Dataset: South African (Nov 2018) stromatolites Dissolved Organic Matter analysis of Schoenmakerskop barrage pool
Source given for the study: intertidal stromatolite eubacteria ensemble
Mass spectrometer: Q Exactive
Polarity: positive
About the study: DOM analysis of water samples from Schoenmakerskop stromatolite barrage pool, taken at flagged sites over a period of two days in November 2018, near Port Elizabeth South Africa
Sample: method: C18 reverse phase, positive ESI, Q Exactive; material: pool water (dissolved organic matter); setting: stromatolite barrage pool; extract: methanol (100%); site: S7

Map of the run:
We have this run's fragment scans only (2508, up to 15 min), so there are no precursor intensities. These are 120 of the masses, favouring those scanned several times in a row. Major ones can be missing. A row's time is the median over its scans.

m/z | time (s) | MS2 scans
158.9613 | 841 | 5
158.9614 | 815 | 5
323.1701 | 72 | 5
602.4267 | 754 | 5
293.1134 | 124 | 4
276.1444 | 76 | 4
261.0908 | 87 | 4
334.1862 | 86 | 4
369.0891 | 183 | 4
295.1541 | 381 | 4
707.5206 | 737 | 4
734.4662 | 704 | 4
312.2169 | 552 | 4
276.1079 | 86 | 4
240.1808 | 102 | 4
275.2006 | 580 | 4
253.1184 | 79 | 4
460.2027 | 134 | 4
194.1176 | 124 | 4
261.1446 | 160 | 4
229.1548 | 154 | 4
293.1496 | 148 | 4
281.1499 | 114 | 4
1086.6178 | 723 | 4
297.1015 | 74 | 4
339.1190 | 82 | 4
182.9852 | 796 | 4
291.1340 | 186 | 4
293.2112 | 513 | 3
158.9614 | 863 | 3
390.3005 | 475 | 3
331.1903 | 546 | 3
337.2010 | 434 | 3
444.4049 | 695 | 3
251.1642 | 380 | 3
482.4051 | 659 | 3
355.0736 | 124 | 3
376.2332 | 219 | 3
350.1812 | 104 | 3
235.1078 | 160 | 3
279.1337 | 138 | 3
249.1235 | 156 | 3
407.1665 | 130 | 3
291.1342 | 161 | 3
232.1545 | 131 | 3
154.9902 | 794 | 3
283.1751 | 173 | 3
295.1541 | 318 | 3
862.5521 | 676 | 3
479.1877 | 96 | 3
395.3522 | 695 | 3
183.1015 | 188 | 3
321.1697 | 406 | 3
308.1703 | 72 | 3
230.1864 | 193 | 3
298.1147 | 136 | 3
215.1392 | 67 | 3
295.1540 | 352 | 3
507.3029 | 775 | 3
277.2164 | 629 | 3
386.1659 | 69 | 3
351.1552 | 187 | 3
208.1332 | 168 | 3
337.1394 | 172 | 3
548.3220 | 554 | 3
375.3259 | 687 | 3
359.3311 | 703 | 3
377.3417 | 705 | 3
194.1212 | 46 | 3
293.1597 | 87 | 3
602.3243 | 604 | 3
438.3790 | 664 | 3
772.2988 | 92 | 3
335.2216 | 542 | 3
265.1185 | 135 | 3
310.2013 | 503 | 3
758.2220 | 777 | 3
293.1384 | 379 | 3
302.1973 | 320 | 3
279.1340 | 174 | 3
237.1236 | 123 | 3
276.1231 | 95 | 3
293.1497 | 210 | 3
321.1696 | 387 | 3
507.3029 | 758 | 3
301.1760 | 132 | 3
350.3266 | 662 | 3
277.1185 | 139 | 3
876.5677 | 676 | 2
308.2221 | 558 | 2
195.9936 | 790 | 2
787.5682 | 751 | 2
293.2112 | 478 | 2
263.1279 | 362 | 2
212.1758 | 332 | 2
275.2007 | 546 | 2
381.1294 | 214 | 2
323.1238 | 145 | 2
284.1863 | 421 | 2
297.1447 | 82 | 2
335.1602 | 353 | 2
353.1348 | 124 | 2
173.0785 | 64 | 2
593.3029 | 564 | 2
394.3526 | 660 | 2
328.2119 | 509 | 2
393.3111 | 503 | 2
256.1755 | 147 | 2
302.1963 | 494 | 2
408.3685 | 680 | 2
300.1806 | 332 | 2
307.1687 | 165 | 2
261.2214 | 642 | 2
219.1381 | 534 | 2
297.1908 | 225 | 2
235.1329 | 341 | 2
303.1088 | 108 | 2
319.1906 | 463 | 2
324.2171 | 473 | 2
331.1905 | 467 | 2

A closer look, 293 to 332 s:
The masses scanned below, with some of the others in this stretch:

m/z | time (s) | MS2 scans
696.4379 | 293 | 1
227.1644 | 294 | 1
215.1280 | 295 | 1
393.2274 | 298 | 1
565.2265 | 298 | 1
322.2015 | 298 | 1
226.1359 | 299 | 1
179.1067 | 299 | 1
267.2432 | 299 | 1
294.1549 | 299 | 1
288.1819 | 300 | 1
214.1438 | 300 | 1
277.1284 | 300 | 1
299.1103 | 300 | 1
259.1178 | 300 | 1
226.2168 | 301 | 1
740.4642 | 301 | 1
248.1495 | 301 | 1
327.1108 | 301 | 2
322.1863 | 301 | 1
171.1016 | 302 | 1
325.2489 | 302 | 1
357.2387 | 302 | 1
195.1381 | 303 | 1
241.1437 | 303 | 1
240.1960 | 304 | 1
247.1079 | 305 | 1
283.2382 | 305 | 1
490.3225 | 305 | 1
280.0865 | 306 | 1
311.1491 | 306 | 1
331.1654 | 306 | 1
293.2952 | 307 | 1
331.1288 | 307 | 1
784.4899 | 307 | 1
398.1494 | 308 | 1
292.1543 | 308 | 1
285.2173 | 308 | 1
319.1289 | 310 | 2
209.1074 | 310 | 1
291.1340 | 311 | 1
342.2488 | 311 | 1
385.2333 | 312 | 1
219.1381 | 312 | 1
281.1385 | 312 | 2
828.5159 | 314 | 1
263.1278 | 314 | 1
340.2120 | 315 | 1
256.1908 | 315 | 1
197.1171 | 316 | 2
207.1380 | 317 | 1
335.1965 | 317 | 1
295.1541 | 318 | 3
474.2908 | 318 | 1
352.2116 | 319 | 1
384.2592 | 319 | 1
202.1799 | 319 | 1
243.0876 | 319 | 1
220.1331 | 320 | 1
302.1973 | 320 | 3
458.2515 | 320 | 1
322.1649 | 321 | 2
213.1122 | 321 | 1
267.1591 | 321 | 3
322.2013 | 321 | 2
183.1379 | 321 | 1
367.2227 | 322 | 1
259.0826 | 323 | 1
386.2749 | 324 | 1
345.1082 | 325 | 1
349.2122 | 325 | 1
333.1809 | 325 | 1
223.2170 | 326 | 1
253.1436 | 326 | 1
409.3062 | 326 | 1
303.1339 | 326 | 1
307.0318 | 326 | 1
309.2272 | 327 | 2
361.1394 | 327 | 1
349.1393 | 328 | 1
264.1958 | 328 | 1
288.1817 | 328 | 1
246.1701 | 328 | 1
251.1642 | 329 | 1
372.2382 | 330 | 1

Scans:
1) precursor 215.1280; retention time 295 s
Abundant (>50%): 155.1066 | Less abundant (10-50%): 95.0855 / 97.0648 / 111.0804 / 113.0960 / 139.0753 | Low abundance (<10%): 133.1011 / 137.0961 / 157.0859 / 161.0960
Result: The ion is C11H19O4+. Class: Keto acids and derivatives.
Fragment ions: 95.0855 C7H11+; 97.0648 C6H9O+; 111.0804 C7H11O+; 113.0960 C7H13O+; 137.0961 C9H13O+; 139.0753 C8H11O2+; 155.1066 C9H15O2+; 157.0859 C8H13O3+; 161.0960 C11H13O+

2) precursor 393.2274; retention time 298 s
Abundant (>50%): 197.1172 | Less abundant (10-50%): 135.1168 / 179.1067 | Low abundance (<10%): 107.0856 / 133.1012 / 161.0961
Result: The ion is C22H33O6+.
Fragment ions: 107.0856 C8H11+; 135.1168 C10H15+; 161.0961 C11H13O+; 179.1067 C11H15O2+; 197.1172 C11H17O3+

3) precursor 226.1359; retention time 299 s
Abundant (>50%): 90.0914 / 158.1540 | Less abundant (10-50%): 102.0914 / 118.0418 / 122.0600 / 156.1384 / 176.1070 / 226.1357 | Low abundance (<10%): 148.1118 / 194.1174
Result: By mass alone: 148.1118 C10H14N+. No confident formula. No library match.

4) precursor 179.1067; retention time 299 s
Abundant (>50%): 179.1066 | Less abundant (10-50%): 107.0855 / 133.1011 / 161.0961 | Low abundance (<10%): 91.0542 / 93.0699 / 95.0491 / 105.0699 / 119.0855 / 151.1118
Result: The ion is C11H15O2+. Possibly formed in the source.
Fragment ions: 91.0542 C7H7+; 93.0699 C7H9+; 95.0491 C6H7O+; 105.0699 C8H9+; 107.0855 C8H11+; 119.0855 C9H11+; 151.1118 C10H15O+; 161.0961 C11H13O+; 179.1066 C11H15O2+ (precursor)

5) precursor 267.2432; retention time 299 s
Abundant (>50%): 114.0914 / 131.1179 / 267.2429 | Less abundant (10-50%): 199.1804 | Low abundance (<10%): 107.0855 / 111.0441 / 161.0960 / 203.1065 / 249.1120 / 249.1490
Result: Likely formula C16H30N2O ([M+H]+, ion C16H31N2O+).
Fragment ions: 107.0855 C8H11+; 114.0914 C6H12NO+; 131.1179 C6H15N2O+; 199.1804 C11H23N2O+; 267.2429 C16H31N2O+ (precursor)

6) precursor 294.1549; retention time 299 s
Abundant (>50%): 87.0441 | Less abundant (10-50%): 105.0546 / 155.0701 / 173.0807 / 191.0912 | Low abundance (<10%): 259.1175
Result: The ion is C12H24NO7+.
Fragment ions: 87.0441 C4H7O2+; 105.0546 C4H9O3+; 155.0701 C8H11O3+; 173.0807 C8H13O4+; 191.0912 C8H15O5+; 259.1175 C12H19O6+

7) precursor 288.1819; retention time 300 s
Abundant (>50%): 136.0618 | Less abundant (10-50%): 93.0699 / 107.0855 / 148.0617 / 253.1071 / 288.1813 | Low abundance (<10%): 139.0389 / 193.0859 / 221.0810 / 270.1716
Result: Best formula C15H21N5O as [M+H]+; not identified further.
Fragment ions: 93.0699 C7H9+; 107.0855 C8H11+; 136.0618 C5H6N5+; 148.0617 C6H6N5+; 270.1716 C15H20N5+; 288.1813 C15H22N5O+ (precursor)

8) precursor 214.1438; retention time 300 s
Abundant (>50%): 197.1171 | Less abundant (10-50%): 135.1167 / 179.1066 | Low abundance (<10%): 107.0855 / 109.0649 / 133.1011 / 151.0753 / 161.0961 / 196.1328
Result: [M+NH4]+ of C11H16O3, probably Loliolide, CC1(C)CC(O)CC2(C)OC(=O)C=C12.
Fragment ions: 107.0855 C8H11+; 135.1167 C10H15+; 151.0753 C9H11O2+; 161.0961 C11H13O+; 179.1066 C11H15O2+; 197.1171 C11H17O3+
Ranked candidates for C11H16O3 [M+NH4]+: Loliolide, CC1(C)CC(O)CC2(C)OC(=O)C=C12, p=77%; 8-hydroxy-5,5-dimethyl-4-oxatricyclo[5.2.1.02,6]decan-3-one, CC1(C)OC(=O)C2C3CC(O)C(C3)C21, p=7%; not listed, p=16%

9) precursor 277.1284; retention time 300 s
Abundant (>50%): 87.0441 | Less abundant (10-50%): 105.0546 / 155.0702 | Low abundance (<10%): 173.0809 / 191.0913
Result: [M+H]+ of C12H20O7; best candidate, uncertain: 3R-[3R-(3R-Hydroxybutyryloxy)-butyryloxy)buteric acid, CC(O)CC(=O)OC(C)CC(=O)OC(C)CC(=O)O.
Fragment ions: 87.0441 C4H7O2+; 105.0546 C4H9O3+; 155.0702 C8H11O3+; 173.0809 C8H13O4+
Ranked candidates for C12H20O7 [M+H]+: 3R-[3R-(3R-Hydroxybutyryloxy)-butyryloxy)buteric acid, CC(O)CC(=O)OC(C)CC(=O)OC(C)CC(=O)O, p=54%; not listed, p=46%

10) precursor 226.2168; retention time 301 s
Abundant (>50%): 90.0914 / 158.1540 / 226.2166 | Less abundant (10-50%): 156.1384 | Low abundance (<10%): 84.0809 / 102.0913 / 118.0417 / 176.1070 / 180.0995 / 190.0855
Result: The ion is C14H28NO+.
Fragment ions: 84.0809 C5H10N+; 90.0914 C4H12NO+; 102.0913 C5H12NO+; 156.1384 C9H18NO+; 158.1540 C9H20NO+; 226.2166 C14H28NO+ (precursor)

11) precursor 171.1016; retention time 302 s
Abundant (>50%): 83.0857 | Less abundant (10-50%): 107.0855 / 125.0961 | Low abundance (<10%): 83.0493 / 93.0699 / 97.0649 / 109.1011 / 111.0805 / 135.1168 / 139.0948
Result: The ion is C9H15O3+.
Fragment ions: 83.0857 C6H11+; 107.0855 C8H11+; 125.0961 C8H13O+

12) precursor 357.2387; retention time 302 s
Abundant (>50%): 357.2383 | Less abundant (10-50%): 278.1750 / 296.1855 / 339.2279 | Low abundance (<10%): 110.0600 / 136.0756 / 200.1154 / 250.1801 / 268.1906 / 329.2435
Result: The ion is C18H33N2O5+.
Fragment ions: 110.0600 C6H8NO+; 136.0756 C8H10NO+; 250.1801 C15H24NO2+; 268.1906 C15H26NO3+; 278.1750 C16H24NO3+; 296.1855 C16H26NO4+; 329.2435 C17H33N2O4+; 339.2279 C18H31N2O4+; 357.2383 C18H33N2O5+ (precursor)

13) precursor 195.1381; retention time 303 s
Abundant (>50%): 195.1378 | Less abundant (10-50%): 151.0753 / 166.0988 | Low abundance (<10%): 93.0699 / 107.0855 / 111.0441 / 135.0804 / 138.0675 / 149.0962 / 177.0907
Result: The ion is C12H19O2+.
Fragment ions: 93.0699 C7H9+; 107.0855 C8H11+; 111.0441 C6H7O2+; 138.0675 C8H10O2+•; 149.0962 C10H13O+; 151.0753 C9H11O2+; 166.0988 C10H14O2+•; 195.1378 C12H19O2+ (precursor)

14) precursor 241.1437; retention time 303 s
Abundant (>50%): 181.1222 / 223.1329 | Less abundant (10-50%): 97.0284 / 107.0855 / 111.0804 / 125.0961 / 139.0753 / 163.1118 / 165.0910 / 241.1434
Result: Likely formula C13H20O4 ([M+H]+, ion C13H21O4+).
Fragment ions: 97.0284 C5H5O2+; 107.0855 C8H11+; 111.0804 C7H11O+; 125.0961 C8H13O+; 139.0753 C8H11O2+; 163.1118 C11H15O+; 165.0910 C10H13O2+; 181.1222 C11H17O2+; 223.1329 C13H19O3+; 241.1434 C13H21O4+ (precursor)

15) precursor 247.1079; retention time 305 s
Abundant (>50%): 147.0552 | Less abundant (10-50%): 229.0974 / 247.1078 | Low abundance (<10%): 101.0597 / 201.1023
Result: Likely formula C13H14N2O3 ([M+H]+, ion C13H15N2O3+).
Fragment ions: 101.0597 C5H9O2+; 147.0552 C8H7N2O+; 201.1023 C12H13N2O+; 229.0974 C13H13N2O2+; 247.1078 C13H15N2O3+ (precursor)
Ranked candidates for C13H14N2O3 [M+H]+: 5-(4-oxoquinazolin-3-yl)pentanoic acid, O=C(O)CCCCn1cnc2ccccc2c1=O, p=6%; 2,2-dimethyl-3-(4-oxoquinazolin-3-yl)propanoic acid, CC(C)(Cn1cnc2ccccc2c1=O)C(=O)O, p=4%; not listed, p=90%

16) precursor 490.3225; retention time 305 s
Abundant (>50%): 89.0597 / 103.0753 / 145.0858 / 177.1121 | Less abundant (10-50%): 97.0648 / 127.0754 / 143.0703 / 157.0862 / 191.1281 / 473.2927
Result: Likely formula C21H44O11 ([M+NH4]+, ion C21H48NO11+).
Fragment ions: 89.0597 C4H9O2+; 97.0648 C6H9O+; 103.0753 C5H11O2+; 127.0754 C7H11O2+; 143.0703 C7H11O3+; 157.0862 C8H13O3+; 177.1121 C8H17O4+; 191.1281 C9H19O4+

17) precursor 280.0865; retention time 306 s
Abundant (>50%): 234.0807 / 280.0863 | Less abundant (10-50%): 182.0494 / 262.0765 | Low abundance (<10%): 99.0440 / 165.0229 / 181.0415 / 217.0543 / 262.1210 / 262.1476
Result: Likely formula C11H13N5O2S ([M+H]+, ion C11H14N5O2S+).
Fragment ions: 99.0440 C5H7O2+; 165.0229 C6H5N4S+; 182.0494 C6H8N5S+; 217.0543 C10H9N4S+; 234.0807 C10H12N5S+; 262.0765 C11H12N5OS+; 280.0863 C11H14N5O2S+ (precursor)
Ranked candidates for C11H13N5O2S [M+H]+: CSc1nc(NCC=C(C)C(=O)O)c2[nH]cnc2n1 (in silico), p=22%; not listed, p=78%

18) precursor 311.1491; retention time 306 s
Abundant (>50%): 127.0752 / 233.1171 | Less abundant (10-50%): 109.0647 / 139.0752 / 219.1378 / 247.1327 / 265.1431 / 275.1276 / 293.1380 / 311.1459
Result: Likely formula C16H22O6 ([M+H]+, ion C16H23O6+).
Fragment ions: 109.0647 C7H9O+; 127.0752 C7H11O2+; 139.0752 C8H11O2+; 219.1378 C14H19O2+; 233.1171 C14H17O3+; 247.1327 C15H19O3+; 265.1431 C15H21O4+; 275.1276 C16H19O4+; 293.1380 C16H21O5+; 311.1459 C16H23O6+ (precursor)

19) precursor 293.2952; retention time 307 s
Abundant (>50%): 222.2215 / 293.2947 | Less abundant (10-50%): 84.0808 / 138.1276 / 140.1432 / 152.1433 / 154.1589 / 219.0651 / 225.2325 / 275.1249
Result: The ion is C19H37N2+.
Fragment ions: 84.0808 C5H10N+; 138.1276 C9H16N+; 140.1432 C9H18N+; 152.1433 C10H18N+; 154.1589 C10H20N+; 222.2215 C15H28N+; 225.2325 C14H29N2+; 293.2947 C19H37N2+ (precursor)

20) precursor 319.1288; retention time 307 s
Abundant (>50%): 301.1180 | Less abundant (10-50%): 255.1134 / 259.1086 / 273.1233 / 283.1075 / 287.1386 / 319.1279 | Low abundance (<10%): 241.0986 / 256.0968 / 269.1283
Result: Likely formula C16H18N2O5 ([M+H]+, ion C16H19N2O5+).
Fragment ions: 255.1134 C15H15N2O2+; 256.0968 C15H14NO3+; 259.1086 C14H15N2O3+; 273.1233 C15H17N2O3+; 283.1075 C16H15N2O3+; 301.1180 C16H17N2O4+; 319.1279 C16H19N2O5+ (precursor)

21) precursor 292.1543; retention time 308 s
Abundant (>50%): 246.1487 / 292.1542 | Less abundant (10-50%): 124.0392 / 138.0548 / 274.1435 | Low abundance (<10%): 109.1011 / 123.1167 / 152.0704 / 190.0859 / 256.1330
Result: Likely formula C16H21NO4 ([M+H]+, ion C16H22NO4+).
Fragment ions: 123.1167 C9H15+; 124.0392 C6H6NO2+; 138.0548 C7H8NO2+; 152.0704 C8H10NO2+; 246.1487 C15H20NO2+; 256.1330 C16H18NO2+; 274.1435 C16H20NO3+; 292.1542 C16H22NO4+ (precursor)

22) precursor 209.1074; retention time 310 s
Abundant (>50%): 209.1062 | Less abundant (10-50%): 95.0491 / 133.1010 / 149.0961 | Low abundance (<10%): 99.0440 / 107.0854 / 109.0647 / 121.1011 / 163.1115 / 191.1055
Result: By mass alone: 107.0854 C8H11+. No confident formula. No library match.

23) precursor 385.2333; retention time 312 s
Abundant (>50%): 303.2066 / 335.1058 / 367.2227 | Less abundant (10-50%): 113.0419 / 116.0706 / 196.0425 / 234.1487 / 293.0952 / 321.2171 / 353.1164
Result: Likely formula C19H32N2O6 ([M+H]+, ion C19H33N2O6+).
Fragment ions: 116.0706 C5H10NO2+; 234.1487 C14H20NO2+; 303.2066 C18H27N2O2+; 321.2171 C18H29N2O3+; 367.2227 C19H31N2O5+

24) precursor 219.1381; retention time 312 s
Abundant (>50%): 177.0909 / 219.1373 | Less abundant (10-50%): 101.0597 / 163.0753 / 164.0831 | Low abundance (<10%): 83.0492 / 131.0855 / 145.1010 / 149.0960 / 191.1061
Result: The ion is C14H19O2+.
Fragment ions: 83.0492 C5H7O+; 101.0597 C5H9O2+; 131.0855 C10H11+; 149.0960 C10H13O+; 163.0753 C10H11O2+; 164.0831 C10H12O2+•; 177.0909 C11H13O2+; 191.1061 C12H15O2+; 219.1373 C14H19O2+ (precursor)

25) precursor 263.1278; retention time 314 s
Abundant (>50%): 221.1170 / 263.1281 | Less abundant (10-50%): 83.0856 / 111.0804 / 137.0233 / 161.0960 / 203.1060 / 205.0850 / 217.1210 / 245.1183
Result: The ion is C15H19O4+.
Fragment ions: 83.0856 C6H11+; 111.0804 C7H11O+; 137.0233 C7H5O3+; 161.0960 C11H13O+; 203.1060 C13H15O2+; 205.0850 C12H13O3+; 221.1170 C13H17O3+; 263.1281 C15H19O4+ (precursor)

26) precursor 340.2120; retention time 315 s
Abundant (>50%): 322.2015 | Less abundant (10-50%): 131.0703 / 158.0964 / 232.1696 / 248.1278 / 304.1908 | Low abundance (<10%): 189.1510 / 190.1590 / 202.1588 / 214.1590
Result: Likely formula C18H29NO5 ([M+H]+, ion C18H30NO5+).
Fragment ions: 131.0703 C6H11O3+; 158.0964 C11H12N+; 190.1590 C13H20N+; 202.1588 C14H20N+; 214.1590 C15H20N+; 232.1696 C15H22NO+; 304.1908 C18H26NO3+; 322.2015 C18H28NO4+

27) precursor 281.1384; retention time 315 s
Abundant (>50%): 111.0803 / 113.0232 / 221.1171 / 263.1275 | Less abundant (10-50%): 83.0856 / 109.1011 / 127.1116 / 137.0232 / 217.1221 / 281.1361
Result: Likely formula C15H20O5 ([M+H]+, ion C15H21O5+).
Fragment ions: 83.0856 C6H11+; 109.1011 C8H13+; 111.0803 C7H11O+; 113.0232 C5H5O3+; 127.1116 C8H15O+; 137.0232 C7H5O3+; 217.1221 C14H17O2+; 221.1171 C13H17O3+; 263.1275 C15H19O4+; 281.1361 C15H21O5+ (precursor)

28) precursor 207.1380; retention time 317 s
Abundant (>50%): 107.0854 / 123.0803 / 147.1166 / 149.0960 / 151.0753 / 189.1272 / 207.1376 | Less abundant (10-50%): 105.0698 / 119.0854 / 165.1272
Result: The ion is C13H19O2+.
Fragment ions: 105.0698 C8H9+; 107.0854 C8H11+; 119.0854 C9H11+; 147.1166 C11H15+; 149.0960 C10H13O+; 151.0753 C9H11O2+; 165.1272 C11H17O+; 189.1272 C13H17O+; 207.1376 C13H19O2+ (precursor)

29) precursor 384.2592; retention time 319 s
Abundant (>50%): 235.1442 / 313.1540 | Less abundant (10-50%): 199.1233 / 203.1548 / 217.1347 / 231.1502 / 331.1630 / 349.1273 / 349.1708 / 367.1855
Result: No confident formula. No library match.

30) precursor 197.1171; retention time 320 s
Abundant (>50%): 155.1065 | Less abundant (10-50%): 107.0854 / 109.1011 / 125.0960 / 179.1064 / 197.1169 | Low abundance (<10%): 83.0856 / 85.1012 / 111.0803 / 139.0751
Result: The ion is C11H17O3+.
Fragment ions: 83.0856 C6H11+; 85.1012 C6H13+; 107.0854 C8H11+; 109.1011 C8H13+; 111.0803 C7H11O+; 125.0960 C8H13O+; 139.0751 C8H11O2+; 155.1065 C9H15O2+; 179.1064 C11H15O2+; 197.1169 C11H17O3+ (precursor)

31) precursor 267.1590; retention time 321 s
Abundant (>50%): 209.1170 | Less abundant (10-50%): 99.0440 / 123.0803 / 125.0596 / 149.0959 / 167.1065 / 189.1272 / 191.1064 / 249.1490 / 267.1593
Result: The ion is C15H23O4+.
Fragment ions: 99.0440 C5H7O2+; 125.0596 C7H9O2+; 149.0959 C10H13O+; 167.1065 C10H15O2+; 189.1272 C13H17O+; 191.1064 C12H15O2+; 209.1170 C12H17O3+; 249.1490 C15H21O3+; 267.1593 C15H23O4+ (precursor)

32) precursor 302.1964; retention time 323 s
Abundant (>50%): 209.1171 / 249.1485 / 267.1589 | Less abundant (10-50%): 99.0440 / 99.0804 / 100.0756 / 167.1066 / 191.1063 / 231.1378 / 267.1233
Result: Likely formula C15H24O5 ([M+NH4]+, ion C15H28NO5+).
Fragment ions: 99.0440 C5H7O2+; 99.0804 C6H11O+; 167.1066 C10H15O2+; 191.1063 C12H15O2+; 209.1171 C12H17O3+; 231.1378 C15H19O2+; 249.1485 C15H21O3+; 267.1589 C15H23O4+

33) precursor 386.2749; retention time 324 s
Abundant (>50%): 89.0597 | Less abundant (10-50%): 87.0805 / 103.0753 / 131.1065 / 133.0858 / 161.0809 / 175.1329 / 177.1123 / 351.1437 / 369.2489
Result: Likely formula C17H36O8 ([M+NH4]+, ion C17H40NO8+).
Fragment ions: 87.0805 C5H11O+; 89.0597 C4H9O2+; 103.0753 C5H11O2+; 131.1065 C7H15O2+; 161.0809 C7H13O4+; 175.1329 C9H19O3+; 177.1123 C8H17O4+; 369.2489 C17H37O8+

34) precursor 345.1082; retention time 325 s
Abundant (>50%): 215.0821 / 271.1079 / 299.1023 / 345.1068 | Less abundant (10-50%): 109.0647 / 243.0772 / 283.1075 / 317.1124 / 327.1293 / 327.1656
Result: The ion is C17H17N2O6+.
Fragment ions: 109.0647 C7H9O+; 215.0821 C12H11N2O2+; 243.0772 C13H11N2O3+; 271.1079 C15H15N2O3+; 283.1075 C16H15N2O3+; 299.1023 C16H15N2O4+; 317.1124 C16H17N2O5+; 345.1068 C17H17N2O6+ (precursor)

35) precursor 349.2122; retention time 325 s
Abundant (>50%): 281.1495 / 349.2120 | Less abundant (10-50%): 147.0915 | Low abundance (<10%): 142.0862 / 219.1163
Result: The ion is C19H29N2O4+.
Fragment ions: 142.0862 C7H12NO2+; 147.0915 C9H11N2+; 281.1495 C14H21N2O4+; 349.2120 C19H29N2O4+ (precursor)

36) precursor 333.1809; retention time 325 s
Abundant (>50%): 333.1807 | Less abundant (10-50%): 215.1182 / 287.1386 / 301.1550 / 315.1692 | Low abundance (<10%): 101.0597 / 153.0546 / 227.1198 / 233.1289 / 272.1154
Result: Ion C18H25N2O4+; neutral C18H24N2O4, RDBE 8; structure open.
Fragment ions: 101.0597 C5H9O2+; 153.0546 C8H9O3+; 215.1182 C13H15N2O+; 233.1289 C13H17N2O2+; 272.1154 C15H16N2O3+•; 287.1386 C16H19N2O3+; 301.1550 C17H21N2O3+; 315.1692 C18H23N2O3+; 333.1807 C18H25N2O4+ (precursor)

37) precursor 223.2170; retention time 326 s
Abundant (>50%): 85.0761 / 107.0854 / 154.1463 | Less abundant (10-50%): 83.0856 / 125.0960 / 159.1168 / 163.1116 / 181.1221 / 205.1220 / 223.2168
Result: The ion is C14H27N2+.
Fragment ions: 83.0856 C6H11+; 85.0761 C4H9N2+; 107.0854 C8H11+; 223.2168 C14H27N2+ (precursor)

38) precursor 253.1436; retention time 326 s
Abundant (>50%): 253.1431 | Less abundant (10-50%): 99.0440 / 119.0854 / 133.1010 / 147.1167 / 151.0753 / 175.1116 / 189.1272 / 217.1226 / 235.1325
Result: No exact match. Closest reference: artemisinin, CC1CCC2C(C)C(=O)OC3OC4(C)CCC1C32OO4 ([M+H-H2O]+ 265.1434), shifted by -12.0000 (-C). Ion formula C14H21O4+. Treat the relationship as a lead only.
Fragment ions: 99.0440 C5H7O2+; 119.0854 C9H11+; 147.1167 C11H15+; 151.0753 C9H11O2+; 175.1116 C12H15O+; 189.1272 C13H17O+; 217.1226 C14H17O2+; 235.1325 C14H19O3+; 253.1431 C14H21O4+ (precursor)

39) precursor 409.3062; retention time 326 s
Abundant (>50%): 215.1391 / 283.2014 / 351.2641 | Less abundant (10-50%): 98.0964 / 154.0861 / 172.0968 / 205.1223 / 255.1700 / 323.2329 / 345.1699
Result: Formula candidates: C23H41N2O4+ 0.57. The first would be C23H40N2O4 as [M+H]+. Assuming C23H41N2O4+: peaks explained: 351.2641 C20H35N2O3+, 323.2329 C18H31N2O3+, 283.2014 C15H27N2O3+, 255.1700 C13H23N2O3+, 215.1391 C10H19N2O3+, 205.1223 C13H17O2+, 172.0968 C8H14NO3+, 154.0861 C8H12NO2+, 98.0964 C6H12N+. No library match.

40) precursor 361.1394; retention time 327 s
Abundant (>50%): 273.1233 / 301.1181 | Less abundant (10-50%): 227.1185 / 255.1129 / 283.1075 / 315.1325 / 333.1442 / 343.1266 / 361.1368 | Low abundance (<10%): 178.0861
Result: Likely formula C18H20N2O6 ([M+H]+, ion C18H21N2O6+).
Fragment ions: 178.0861 C10H12NO2+; 227.1185 C14H15N2O+; 255.1129 C15H15N2O2+; 273.1233 C15H17N2O3+; 283.1075 C16H15N2O3+; 301.1181 C16H17N2O4+; 333.1442 C17H21N2O5+; 361.1368 C18H21N2O6+ (precursor)
Ranked candidates for C18H20N2O6 [M+H]+: CC1=C(CCC(=O)O)C(=Cc2[nH]c(C=O)c(C)c2CCC(=O)O)NC1=O (in silico), p=9%; Cc1c(-c2[nH]c(C=O)c(CCC(=O)O)c2C)[nH]c(C=O)c1CCC(=O)O (in silico), p=3%; Cc1c(C=O)[nH]c(-c2[nH]c(C=O)c(C)c2CCC(=O)O)c1CCC(=O)O (in silico), p=3%; not listed, p=85%

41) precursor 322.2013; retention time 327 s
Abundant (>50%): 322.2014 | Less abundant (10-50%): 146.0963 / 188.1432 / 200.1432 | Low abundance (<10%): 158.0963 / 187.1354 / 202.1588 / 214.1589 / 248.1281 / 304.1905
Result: The ion is C18H28NO4+.
Fragment ions: 146.0963 C10H12N+; 158.0963 C11H12N+; 187.1354 C13H17N+•; 188.1432 C13H18N+; 200.1432 C14H18N+; 202.1588 C14H20N+; 214.1589 C15H20N+; 248.1281 C14H18NO3+; 304.1905 C18H26NO3+; 322.2014 C18H28NO4+ (precursor)

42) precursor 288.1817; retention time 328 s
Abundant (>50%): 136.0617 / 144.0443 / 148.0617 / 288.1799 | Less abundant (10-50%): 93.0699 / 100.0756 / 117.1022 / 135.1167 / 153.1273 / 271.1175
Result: By mass alone: 153.1273 C10H17O+, 148.0617 C6H6N5+, 136.0617 C5H6N5+, 135.1167 C10H15+, 117.1022 C5H13N2O+, 100.0756 C5H10NO+, 93.0699 C7H9+. Possible markers: 136.0617 (protonated adenine). Formula candidates: C15H22N5O+ 0.23. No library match.

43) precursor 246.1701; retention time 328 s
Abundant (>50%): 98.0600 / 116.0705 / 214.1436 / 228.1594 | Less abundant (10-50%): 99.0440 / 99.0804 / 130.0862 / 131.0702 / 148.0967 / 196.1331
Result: The ion is C12H24NO4+.
Fragment ions: 98.0600 C5H8NO+; 99.0440 C5H7O2+; 99.0804 C6H11O+; 116.0705 C5H10NO2+; 130.0862 C6H12NO2+; 131.0702 C6H11O3+; 148.0967 C6H14NO3+; 196.1331 C11H18NO2+; 214.1436 C11H20NO3+; 228.1594 C12H22NO3+

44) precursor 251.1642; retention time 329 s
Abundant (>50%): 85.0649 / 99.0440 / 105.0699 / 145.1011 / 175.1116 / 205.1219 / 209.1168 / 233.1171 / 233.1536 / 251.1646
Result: Likely formula C15H22O3 ([M+H]+, ion C15H23O3+).
Fragment ions: 85.0649 C5H9O+; 99.0440 C5H7O2+; 105.0699 C8H9+; 175.1116 C12H15O+; 205.1219 C13H17O2+; 209.1168 C12H17O3+; 233.1536 C15H21O2+; 251.1646 C15H23O3+ (precursor)

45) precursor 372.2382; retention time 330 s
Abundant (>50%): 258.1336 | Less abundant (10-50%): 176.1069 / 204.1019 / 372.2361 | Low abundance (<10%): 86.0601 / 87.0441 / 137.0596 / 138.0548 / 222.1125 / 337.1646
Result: Formula candidates: C19H34NO6+ 0.65. Assuming C19H34NO6+: assigned product ions: 258.1336 C12H20NO5+, 204.1019 C12H14NO2+, 176.1069 C11H14NO+, 137.0596 C8H9O2+, 87.0441 C4H7O2+. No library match.

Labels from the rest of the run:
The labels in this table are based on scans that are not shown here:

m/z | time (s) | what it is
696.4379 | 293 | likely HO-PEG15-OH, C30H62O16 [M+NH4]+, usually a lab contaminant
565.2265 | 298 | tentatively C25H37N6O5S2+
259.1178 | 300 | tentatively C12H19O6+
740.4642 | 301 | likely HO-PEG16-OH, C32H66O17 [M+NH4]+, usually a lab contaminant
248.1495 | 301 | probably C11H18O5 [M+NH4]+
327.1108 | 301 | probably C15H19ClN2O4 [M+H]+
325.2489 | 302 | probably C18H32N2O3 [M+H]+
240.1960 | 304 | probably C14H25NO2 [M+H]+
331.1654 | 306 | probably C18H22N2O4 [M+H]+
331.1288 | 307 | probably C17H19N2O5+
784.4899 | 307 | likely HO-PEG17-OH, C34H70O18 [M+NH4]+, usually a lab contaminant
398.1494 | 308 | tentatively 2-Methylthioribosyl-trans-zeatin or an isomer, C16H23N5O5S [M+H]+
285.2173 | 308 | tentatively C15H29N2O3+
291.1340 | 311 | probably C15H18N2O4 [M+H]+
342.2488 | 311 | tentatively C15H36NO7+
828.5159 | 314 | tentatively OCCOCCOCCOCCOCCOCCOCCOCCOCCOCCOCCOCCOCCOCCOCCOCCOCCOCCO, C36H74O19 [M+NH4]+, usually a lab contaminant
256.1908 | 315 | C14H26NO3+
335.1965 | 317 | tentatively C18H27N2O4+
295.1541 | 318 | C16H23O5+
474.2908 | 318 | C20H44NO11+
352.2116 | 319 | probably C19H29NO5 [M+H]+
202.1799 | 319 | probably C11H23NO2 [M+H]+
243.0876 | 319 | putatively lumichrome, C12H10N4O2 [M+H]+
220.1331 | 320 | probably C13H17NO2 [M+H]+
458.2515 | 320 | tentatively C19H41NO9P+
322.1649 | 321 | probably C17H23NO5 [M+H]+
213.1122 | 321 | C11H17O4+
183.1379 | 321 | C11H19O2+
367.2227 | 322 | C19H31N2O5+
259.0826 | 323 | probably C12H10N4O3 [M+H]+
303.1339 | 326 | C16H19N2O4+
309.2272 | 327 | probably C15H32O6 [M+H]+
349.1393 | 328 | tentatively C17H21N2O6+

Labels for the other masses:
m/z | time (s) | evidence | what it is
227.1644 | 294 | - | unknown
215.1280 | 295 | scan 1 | C11H19O4+
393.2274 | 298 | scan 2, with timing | probably [2M+H]+ of the molecule that gives 214.1438 (likely Loliolide)
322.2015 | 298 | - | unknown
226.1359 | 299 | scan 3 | unknown
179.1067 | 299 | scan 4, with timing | probably [M+H-H2O]+ of the molecule that gives 214.1438 (likely Loliolide)
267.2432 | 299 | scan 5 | probably C16H30N2O [M+H]+
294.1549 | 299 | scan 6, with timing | probably [M+NH4]+ of the molecule that gives 277.1284 (C12H20O7)
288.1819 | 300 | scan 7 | probably C15H21N5O [M+H]+
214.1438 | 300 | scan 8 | likely Loliolide, C11H16O3 [M+NH4]+
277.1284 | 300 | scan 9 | tentatively 3R-[3R-(3R-Hydroxybutyryloxy)-butyryloxy)buteric acid, C12H20O7 [M+H]+
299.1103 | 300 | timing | probably [M+Na]+ of the molecule that gives 277.1284 (C12H20O7)
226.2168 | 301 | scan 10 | C14H28NO+
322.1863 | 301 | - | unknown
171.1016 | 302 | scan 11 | C9H15O3+
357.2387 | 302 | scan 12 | C18H33N2O5+
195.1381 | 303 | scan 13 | C12H19O2+
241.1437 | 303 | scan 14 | probably C13H20O4 [M+H]+
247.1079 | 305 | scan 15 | probably C13H14N2O3 [M+H]+
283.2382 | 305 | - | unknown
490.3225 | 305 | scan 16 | probably C21H44O11 [M+NH4]+
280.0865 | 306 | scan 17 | probably C11H13N5O2S [M+H]+
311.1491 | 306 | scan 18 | probably C16H22O6 [M+H]+
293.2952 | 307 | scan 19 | C19H37N2+
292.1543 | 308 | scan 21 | probably C16H21NO4 [M+H]+
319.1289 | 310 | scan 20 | probably C16H18N2O5 [M+H]+
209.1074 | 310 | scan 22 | unknown
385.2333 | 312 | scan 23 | probably C19H32N2O6 [M+H]+
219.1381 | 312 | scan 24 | C14H19O2+
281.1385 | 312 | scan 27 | probably C15H20O5 [M+H]+
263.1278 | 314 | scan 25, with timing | probably [M+H-H2O]+ of the molecule that gives 281.1385 (C15H20O5)
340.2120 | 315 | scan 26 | probably C18H29NO5 [M+H]+
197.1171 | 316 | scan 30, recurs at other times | C11H17O3+ (perhaps background, or a peak's tail)
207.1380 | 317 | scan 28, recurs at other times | C13H19O2+ (perhaps background, or a peak's tail)
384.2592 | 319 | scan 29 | unknown
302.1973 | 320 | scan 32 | probably C15H24O5 [M+NH4]+
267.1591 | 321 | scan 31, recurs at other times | C15H23O4+ (perhaps background, or a peak's tail)
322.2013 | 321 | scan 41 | C18H28NO4+
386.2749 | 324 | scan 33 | probably C17H36O8 [M+NH4]+
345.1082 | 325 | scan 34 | C17H17N2O6+
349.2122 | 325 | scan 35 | C19H29N2O4+
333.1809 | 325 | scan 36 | C18H25N2O4+
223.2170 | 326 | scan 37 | C14H27N2+
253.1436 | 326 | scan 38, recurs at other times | C14H21O4+ (perhaps background, or a peak's tail)
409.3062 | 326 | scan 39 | unknown
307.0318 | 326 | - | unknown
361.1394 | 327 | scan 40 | probably C18H20N2O6 [M+H]+
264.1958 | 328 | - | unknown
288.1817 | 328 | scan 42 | unknown
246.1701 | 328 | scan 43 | C12H24NO4+
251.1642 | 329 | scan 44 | probably C15H22O3 [M+H]+
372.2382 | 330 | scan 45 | unknown

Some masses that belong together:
- At 300 s, 3 masses probably come from one molecule, likely Loliolide (C11H16O3): 214.1438 [M+NH4]+, 179.1067 [M+H-H2O]+ and 393.2274 [2M+H]+.
- At 300 s, 3 masses probably come from one molecule, tentatively 3R-[3R-(3R-Hydroxybutyryloxy)-butyryloxy)buteric acid (C12H20O7): 277.1284 [M+H]+, 299.1103 [M+Na]+ and 294.1549 [M+NH4]+.
- At 312 s, 2 masses probably come from one molecule, C15H20O5: 281.1385 [M+H]+ and 263.1278 [M+H-H2O]+.